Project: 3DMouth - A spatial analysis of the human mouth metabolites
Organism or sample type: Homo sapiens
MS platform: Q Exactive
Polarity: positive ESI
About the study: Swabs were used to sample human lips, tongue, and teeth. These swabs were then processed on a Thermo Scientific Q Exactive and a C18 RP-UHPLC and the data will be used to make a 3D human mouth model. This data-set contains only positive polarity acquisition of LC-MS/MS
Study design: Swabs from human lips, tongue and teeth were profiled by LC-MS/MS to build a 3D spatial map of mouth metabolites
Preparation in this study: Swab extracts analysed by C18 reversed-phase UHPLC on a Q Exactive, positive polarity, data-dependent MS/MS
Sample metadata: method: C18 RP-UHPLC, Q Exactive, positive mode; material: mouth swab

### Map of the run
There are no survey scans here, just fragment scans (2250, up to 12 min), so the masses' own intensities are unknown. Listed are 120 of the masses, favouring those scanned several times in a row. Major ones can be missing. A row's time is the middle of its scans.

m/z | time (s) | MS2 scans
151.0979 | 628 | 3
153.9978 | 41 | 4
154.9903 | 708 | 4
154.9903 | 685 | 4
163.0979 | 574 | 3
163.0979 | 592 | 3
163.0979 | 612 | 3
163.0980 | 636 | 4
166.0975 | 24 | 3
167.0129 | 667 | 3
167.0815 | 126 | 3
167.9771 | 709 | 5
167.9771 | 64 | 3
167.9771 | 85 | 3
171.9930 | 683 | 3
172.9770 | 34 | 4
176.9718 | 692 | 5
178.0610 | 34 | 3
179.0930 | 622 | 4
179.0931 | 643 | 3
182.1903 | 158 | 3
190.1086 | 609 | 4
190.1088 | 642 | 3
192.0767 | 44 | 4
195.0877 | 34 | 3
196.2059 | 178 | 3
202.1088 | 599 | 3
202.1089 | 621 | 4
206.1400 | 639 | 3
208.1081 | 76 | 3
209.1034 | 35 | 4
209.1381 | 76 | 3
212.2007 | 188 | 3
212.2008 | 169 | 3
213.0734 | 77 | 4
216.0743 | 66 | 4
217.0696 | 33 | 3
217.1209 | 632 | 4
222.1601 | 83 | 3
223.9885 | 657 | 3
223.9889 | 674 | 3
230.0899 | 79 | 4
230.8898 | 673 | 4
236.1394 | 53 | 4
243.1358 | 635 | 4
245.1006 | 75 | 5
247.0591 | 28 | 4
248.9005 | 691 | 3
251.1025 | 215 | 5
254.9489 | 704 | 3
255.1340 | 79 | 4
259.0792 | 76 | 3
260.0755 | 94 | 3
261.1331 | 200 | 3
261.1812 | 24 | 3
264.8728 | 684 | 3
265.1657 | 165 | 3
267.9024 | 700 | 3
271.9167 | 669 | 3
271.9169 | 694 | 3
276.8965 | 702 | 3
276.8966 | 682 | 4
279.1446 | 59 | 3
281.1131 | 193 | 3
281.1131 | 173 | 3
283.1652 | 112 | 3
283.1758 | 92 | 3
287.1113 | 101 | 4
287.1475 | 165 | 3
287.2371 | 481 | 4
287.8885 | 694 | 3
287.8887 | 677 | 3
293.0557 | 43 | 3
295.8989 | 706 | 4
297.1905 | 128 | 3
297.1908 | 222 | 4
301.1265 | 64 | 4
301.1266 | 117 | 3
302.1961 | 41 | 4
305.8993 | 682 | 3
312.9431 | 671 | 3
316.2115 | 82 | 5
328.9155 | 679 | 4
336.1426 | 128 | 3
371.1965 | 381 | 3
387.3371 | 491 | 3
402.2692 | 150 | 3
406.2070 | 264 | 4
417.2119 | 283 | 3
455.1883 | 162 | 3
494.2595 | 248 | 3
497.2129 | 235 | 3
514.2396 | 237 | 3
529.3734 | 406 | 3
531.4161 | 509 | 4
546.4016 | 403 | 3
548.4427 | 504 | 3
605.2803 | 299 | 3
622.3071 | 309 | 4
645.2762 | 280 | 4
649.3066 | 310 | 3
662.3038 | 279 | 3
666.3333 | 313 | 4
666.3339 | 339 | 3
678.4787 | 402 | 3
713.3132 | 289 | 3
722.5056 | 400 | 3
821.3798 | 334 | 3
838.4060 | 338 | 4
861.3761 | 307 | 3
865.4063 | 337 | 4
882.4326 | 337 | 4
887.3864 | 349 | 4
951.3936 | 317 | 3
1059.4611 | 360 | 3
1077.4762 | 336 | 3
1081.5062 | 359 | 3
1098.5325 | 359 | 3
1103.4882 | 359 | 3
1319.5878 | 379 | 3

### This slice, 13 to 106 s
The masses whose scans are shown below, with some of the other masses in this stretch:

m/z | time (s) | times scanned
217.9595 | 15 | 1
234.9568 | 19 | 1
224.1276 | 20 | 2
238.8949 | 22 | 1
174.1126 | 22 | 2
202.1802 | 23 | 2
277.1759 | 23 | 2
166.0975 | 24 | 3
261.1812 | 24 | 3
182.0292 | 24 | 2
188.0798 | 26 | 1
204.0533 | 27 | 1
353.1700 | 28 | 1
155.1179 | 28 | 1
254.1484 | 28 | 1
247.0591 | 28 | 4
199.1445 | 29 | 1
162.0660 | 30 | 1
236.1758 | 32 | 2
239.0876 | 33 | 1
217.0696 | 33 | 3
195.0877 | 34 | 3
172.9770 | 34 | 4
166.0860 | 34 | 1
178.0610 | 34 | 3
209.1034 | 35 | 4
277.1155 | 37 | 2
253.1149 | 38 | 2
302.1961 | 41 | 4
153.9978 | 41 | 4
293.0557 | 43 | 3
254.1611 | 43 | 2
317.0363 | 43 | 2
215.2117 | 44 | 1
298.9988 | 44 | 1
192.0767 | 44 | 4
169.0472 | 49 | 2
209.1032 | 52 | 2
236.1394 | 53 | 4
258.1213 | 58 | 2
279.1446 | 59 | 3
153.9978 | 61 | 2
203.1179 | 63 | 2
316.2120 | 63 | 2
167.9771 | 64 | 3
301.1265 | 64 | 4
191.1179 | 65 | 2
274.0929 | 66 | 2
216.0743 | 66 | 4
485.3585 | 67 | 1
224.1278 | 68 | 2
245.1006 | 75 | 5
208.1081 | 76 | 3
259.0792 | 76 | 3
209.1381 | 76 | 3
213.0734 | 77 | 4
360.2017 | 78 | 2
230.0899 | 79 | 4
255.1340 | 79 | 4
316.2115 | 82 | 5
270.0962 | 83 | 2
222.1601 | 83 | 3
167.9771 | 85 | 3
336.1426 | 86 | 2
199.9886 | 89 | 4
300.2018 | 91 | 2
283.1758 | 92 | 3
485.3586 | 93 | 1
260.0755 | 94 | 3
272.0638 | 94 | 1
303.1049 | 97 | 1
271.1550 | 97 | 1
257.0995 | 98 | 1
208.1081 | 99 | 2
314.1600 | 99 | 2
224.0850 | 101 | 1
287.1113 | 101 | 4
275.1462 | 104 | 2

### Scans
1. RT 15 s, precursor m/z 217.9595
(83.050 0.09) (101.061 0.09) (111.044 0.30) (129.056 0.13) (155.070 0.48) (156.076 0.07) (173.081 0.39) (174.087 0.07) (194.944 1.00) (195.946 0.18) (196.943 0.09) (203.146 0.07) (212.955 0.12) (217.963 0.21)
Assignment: Likely inorganic or metal-containing ion. A better scan would help confirm this.

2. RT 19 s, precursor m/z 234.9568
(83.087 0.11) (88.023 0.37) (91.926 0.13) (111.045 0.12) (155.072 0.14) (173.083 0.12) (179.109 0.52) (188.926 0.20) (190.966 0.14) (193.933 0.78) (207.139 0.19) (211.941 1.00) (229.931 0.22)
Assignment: Mass differences fit CO2 to 190.966. No formula scored well. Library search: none.

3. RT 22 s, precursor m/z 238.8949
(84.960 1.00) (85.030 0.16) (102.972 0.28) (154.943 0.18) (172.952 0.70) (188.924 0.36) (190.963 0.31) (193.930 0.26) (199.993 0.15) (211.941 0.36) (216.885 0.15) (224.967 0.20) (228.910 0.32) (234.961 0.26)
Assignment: Likely inorganic or metal-containing ion.

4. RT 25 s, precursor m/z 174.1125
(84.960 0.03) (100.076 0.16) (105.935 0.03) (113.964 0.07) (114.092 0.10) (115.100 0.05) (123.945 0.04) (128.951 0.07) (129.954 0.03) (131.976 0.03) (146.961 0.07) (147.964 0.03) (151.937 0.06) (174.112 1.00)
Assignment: Ion C8H16NO3+, likely [M+H]+ of C8H15NO3; structure open.

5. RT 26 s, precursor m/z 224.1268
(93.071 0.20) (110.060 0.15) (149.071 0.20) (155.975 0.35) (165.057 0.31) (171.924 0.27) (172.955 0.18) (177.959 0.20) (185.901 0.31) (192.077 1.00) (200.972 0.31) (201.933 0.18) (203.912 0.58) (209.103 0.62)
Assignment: Ion formula probably C12H18NO3+. A better scan would help confirm this.

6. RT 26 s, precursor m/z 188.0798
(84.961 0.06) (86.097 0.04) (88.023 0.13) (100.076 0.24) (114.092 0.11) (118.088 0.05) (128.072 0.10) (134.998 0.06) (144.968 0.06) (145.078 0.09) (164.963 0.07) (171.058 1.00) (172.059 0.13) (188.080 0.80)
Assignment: Ion formula probably C10H10N3O+. A better scan would help confirm this.

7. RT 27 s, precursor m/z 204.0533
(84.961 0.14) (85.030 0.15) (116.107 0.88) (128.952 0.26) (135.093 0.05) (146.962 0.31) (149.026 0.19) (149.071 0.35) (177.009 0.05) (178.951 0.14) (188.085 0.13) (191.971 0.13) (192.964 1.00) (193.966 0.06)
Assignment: Ion formula probably C8H11KN3O+. This ion alone may not settle the call. Some main peaks are unassigned, so the spectrum may be mixed.

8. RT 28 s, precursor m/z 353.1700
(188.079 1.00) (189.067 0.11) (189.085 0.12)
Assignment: Ion C16H22N6NaO2+, likely [2M+Na]+ of C8H11N3O; structure open. This ion alone may not settle the call.
Annotated peaks: 188.079 C8H11N3NaO+

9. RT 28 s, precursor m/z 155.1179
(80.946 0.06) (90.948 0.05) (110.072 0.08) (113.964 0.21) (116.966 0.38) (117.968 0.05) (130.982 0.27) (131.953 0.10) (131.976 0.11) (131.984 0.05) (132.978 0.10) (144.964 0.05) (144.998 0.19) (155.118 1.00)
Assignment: Ion C8H15N2O+, likely [M+H]+ of C8H14N2O; structure open. Some main peaks are unassigned, so the spectrum may be mixed.

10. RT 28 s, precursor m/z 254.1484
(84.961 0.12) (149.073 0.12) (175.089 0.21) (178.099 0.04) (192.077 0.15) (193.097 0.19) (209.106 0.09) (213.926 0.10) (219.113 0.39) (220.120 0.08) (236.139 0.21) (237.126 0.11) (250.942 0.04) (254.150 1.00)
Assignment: Mass differences fit H2O to 236.139, H2O + NH3 to 219.113. No formula scored well. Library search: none.

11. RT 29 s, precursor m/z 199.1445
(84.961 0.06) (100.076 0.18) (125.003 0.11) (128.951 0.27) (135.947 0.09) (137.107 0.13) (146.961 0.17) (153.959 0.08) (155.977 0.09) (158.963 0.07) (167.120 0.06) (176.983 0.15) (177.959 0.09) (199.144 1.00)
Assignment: Ion formula probably C10H19N2O2+. This ion alone may not settle the call.

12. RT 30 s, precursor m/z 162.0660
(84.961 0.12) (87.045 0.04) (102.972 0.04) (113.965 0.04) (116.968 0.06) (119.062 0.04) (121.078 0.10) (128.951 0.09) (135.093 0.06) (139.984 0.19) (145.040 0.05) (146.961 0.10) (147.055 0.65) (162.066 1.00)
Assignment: Composition C8H8N3O+; not identified further. A better scan would help confirm this.

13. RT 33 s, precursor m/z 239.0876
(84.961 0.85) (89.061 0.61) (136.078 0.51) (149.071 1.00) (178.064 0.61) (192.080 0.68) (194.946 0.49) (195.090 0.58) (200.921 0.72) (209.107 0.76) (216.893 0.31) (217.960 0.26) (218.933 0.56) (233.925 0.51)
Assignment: No formula scored well. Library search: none.

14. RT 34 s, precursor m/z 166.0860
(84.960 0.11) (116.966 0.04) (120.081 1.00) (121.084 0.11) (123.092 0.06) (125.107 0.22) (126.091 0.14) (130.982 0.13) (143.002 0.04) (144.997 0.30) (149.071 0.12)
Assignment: C9H11NO2, seen as [M+H]+; assigned to Phenylalanine, NC(Cc1ccccc1)C(=O)O. Class: Carboxylic acids and derivatives.
Chance of each structure for C9H11NO2 [M+H]+: Phenylalanine, NC(Cc1ccccc1)C(=O)O: 0.92; not listed: 0.08
Annotated peaks: 120.081 C8H10N+ phenylalanine immonium

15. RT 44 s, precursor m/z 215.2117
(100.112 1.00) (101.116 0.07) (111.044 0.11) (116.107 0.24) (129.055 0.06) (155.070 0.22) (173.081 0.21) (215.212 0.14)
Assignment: Ion C12H27N2O+, likely [M+H]+ of C12H26N2O; structure open.
Annotated peaks: 100.112 C6H14N+; 116.107 C6H14NO+; 215.212 C12H27N2O+ (precursor)

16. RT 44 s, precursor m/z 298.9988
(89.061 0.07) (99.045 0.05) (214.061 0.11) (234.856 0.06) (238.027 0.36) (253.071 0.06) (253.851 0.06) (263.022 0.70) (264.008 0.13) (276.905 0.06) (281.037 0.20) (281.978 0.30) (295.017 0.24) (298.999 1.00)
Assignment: Mass differences fit HCl to 263.022. By mass alone: 89.061 C4H9O2+. No formula scored well. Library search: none.

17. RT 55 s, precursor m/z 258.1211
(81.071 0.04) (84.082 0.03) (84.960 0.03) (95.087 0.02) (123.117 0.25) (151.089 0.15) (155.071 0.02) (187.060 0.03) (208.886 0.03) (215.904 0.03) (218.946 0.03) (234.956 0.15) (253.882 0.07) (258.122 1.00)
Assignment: Ion C12H17N3NaO2+, likely [M+Na]+ of C12H17N3O2; structure open. This ion alone may not settle the call.
Annotated peaks: 81.071 C6H9+; 84.082 C5H10N+; 95.087 C7H11+; 123.117 C9H15+; 151.089 C8H11N2O+; 258.122 C12H17N3NaO2+ (precursor)

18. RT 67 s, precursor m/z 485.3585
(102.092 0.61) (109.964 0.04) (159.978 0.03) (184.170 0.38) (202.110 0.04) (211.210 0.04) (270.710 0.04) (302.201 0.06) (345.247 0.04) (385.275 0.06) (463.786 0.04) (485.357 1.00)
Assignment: Ion C26H49N2O6+, likely [M+H]+ of C26H48N2O6; structure open. Class: Piperidines.
Chance of each structure for C26H48N2O6 [M+H]+: CC1(C)CC(OC(=O)CCC(=O)OC2CC(C)(C)N(CCO)C(C)(C)C2)CC(C)(C)N1CCO: 0.49; CCON1C(C)(C)CC(OC(=O)CCC(=O)OC2CC(C)(C)N(OCC)C(C)(C)C2)CC1(C)C: 0.05; not listed: 0.46
Annotated peaks: 102.092 C5H12NO+; 184.170 C11H22NO+; 385.275 C25H37O3+; 485.357 C26H49N2O6+ (precursor)

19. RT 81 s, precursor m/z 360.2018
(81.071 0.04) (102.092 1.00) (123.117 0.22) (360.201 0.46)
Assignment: Ion C17H30NO7+, likely [M+H]+ of C17H29NO7; structure open.
Chance of each structure for C17H29NO7 [M+H]+: CC1(C)CC(OC(=O)CC(CC(=O)O)C(=O)O)CC(C)(C)N1CCO (in silico): 0.13; not listed: 0.87
Annotated peaks: 81.071 C6H9+; 102.092 C5H12NO+; 123.117 C9H15+; 360.201 C17H30NO7+ (precursor)

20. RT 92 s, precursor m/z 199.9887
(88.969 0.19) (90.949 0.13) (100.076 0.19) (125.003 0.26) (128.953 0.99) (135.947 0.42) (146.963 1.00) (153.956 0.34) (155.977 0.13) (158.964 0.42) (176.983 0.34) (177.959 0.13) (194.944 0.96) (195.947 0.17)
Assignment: Likely inorganic or metal-containing ion.

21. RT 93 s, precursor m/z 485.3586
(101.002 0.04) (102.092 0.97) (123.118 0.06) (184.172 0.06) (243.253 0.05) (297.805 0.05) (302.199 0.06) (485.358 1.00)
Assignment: Likely CC1(C)CC(OC(=O)CCC(=O)OC2CC(C)(C)N(CCO)C(C)(C)C2)CC(C)(C)N1CCO (C26H48N2O6, [M+H]+). Class: Piperidines.
Chance of each structure for C26H48N2O6 [M+H]+: CC1(C)CC(OC(=O)CCC(=O)OC2CC(C)(C)N(CCO)C(C)(C)C2)CC(C)(C)N1CCO: 0.71; CCON1C(C)(C)CC(OC(=O)CCC(=O)OC2CC(C)(C)N(OCC)C(C)(C)C2)CC1(C)C: 0.04; not listed: 0.25
Annotated peaks: 102.092 C5H12NO+; 123.118 C9H15+; 184.172 C11H22NO+; 302.199 C15H28NO5+; 485.358 C26H49N2O6+ (precursor)

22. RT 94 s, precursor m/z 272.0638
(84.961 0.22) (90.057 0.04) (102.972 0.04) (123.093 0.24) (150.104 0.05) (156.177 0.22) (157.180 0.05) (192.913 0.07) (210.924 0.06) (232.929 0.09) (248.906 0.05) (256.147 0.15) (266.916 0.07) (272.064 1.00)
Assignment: By mass alone: 90.057 C3H8NO2+. No formula scored well. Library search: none.

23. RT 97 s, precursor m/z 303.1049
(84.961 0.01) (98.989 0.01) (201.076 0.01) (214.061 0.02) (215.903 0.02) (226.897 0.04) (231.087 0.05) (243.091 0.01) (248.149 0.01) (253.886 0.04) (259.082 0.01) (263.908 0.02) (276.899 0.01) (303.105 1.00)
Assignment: Ion formula probably C11H20NaO8+.

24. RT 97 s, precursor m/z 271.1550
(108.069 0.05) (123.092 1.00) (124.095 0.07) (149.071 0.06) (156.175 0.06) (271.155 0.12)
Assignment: Ion formula probably C15H19N4O+.
Chance of each structure for C15H18N4O [M+H]+: 1,3-bis(5-amino-2-methylphenyl)urea, Cc1ccc(N)cc1NC(=O)Nc1cc(N)ccc1C: 0.23; 1,3-bis(3-amino-4-methylphenyl)urea, Cc1ccc(NC(=O)Nc2ccc(C)c(N)c2)cc1N: 0.07; not listed: 0.70
Annotated peaks: 123.092 C7H11N2+; 149.071 C8H9N2O+; 271.155 C15H19N4O+ (precursor)

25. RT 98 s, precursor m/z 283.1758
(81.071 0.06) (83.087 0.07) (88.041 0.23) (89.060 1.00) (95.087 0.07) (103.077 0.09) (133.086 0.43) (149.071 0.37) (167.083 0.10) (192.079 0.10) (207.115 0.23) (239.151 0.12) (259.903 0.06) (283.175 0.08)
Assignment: Likely Hexaethylene glycol, OCCOCCOCCOCCOCCOCCO (C12H26O7, [M+H]+). Class: Organooxygen compounds.
Chance of each structure for C12H26O7 [M+H]+: Hexaethylene glycol, OCCOCCOCCOCCOCCOCCO: 0.88; not listed: 0.12
Annotated peaks: 81.071 C6H9+; 83.087 C6H11+; 89.060 C4H9O2+; 95.087 C7H11+; 103.077 C5H11O2+; 239.151 C10H23O6+; 283.175 C12H27O7+ (precursor)

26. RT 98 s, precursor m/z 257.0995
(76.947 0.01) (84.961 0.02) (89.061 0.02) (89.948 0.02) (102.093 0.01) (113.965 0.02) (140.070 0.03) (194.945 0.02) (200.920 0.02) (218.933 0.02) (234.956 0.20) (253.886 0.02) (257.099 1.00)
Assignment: Ion formula probably C10H18NaO6+. This ion alone may not settle the call.

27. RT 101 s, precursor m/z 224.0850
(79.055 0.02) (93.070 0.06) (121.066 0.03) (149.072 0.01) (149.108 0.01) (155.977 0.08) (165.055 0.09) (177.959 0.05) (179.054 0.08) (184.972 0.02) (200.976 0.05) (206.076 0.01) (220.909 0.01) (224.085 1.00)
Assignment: Mass differences fit H2O to 206.076. By mass alone: 93.070 C7H9+, 79.055 C6H7+. No formula scored well. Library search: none.

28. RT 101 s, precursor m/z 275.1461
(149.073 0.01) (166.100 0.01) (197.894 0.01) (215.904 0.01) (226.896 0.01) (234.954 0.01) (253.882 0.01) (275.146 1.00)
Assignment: Composition C11H24NaO6+; not identified further. This ion alone may not settle the call.

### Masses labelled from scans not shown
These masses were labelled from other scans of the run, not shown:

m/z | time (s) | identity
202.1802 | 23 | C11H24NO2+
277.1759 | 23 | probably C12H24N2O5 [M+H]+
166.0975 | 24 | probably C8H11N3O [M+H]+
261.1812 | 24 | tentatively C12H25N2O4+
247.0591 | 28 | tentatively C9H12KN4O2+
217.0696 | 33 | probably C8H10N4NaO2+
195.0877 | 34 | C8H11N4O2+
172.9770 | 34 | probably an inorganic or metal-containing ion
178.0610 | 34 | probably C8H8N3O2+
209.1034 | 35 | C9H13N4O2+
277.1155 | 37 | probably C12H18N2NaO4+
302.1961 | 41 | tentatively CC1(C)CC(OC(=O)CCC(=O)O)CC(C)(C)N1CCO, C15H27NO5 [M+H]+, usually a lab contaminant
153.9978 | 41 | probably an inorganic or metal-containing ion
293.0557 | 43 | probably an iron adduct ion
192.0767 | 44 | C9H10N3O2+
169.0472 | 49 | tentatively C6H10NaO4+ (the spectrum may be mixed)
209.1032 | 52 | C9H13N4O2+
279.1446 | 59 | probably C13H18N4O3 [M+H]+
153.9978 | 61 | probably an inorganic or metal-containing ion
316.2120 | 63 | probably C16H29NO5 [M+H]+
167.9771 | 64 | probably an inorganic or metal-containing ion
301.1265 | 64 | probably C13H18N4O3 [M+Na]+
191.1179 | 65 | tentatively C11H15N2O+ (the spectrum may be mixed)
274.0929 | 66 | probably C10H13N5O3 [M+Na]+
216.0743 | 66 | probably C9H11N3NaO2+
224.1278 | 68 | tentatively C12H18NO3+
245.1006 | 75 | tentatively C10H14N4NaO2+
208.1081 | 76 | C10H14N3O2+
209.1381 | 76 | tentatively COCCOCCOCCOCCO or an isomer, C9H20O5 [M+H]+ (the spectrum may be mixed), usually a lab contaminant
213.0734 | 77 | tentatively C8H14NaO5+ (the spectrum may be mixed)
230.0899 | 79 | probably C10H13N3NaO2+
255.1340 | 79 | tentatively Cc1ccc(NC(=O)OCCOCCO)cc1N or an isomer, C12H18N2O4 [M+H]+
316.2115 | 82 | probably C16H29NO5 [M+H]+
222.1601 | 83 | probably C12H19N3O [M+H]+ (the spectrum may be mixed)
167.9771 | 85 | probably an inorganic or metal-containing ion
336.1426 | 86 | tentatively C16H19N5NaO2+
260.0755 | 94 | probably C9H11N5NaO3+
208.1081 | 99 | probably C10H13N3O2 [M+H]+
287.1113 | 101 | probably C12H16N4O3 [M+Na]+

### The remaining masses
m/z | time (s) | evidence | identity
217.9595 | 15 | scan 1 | probably an inorganic or metal-containing ion
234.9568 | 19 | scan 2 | no label
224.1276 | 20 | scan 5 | tentatively C12H18NO3+
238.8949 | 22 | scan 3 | probably an inorganic or metal-containing ion
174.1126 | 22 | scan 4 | probably C8H15NO3 [M+H]+
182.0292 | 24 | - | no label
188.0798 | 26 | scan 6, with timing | tentatively C10H10N3O+, though it may just be [M+Na]+ of the molecule that gives 166.0975 (C8H11N3O)
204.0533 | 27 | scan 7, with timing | probably [M+K]+ of the molecule that gives 166.0975 (C8H11N3O)
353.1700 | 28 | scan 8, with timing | probably [2M+Na]+ of the molecule that gives 166.0975 (C8H11N3O)
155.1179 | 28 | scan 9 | probably C8H14N2O [M+H]+ (the spectrum may be mixed)
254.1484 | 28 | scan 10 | no label
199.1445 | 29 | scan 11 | tentatively C10H19N2O2+
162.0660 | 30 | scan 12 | probably C8H8N3O+
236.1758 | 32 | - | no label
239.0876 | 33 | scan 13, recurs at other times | no label (perhaps background, or a peak's tail)
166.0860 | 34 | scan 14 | Phenylalanine, C9H11NO2 [M+H]+
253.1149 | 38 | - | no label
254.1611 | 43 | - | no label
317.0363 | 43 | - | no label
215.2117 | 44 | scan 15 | probably C12H26N2O [M+H]+
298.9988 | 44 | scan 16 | no label
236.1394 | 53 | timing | probably [M+H]+ of the molecule that gives 258.1213 (C12H17N3O2)
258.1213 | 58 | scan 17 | probably C12H17N3O2 [M+Na]+
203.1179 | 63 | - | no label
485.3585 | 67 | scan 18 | probably C26H48N2O6 [M+H]+
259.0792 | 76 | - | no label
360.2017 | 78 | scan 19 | probably C17H29NO7 [M+H]+
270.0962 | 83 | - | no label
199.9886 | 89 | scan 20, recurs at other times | probably an inorganic or metal-containing ion (perhaps background, or a peak's tail)
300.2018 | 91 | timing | probably [M+NH4]+ of the molecule that gives 283.1758 (likely Hexaethylene glycol), usually a lab contaminant
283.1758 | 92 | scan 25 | likely Hexaethylene glycol, C12H26O7 [M+H]+, usually a lab contaminant
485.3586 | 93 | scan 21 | likely CC1(C)CC(OC(=O)CCC(=O)OC2CC(C)(C)N(CCO)C(C)(C)C2)CC(C)(C)N1CCO, C26H48N2O6 [M+H]+, usually a lab contaminant
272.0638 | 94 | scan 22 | no label
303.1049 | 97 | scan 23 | tentatively C11H20NaO8+
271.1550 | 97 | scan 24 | tentatively C15H19N4O+
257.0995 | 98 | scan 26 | tentatively C10H18NaO6+
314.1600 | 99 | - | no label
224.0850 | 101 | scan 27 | no label
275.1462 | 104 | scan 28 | probably C11H24NaO6+

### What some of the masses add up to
- At 24 s, 3 masses probably come from one molecule, C8H11N3O: 166.0975 [M+H]+, 204.0533 [M+K]+ and 353.1700 [2M+Na]+.
- At 58 s, 2 masses probably come from one molecule, C12H17N3O2: 258.1213 [M+Na]+ and 236.1394 [M+H]+.
- At 92 s, 2 masses probably come from one molecule, likely Hexaethylene glycol (C12H26O7), usually a lab contaminant: 283.1758 [M+H]+ and 300.2018 [M+NH4]+.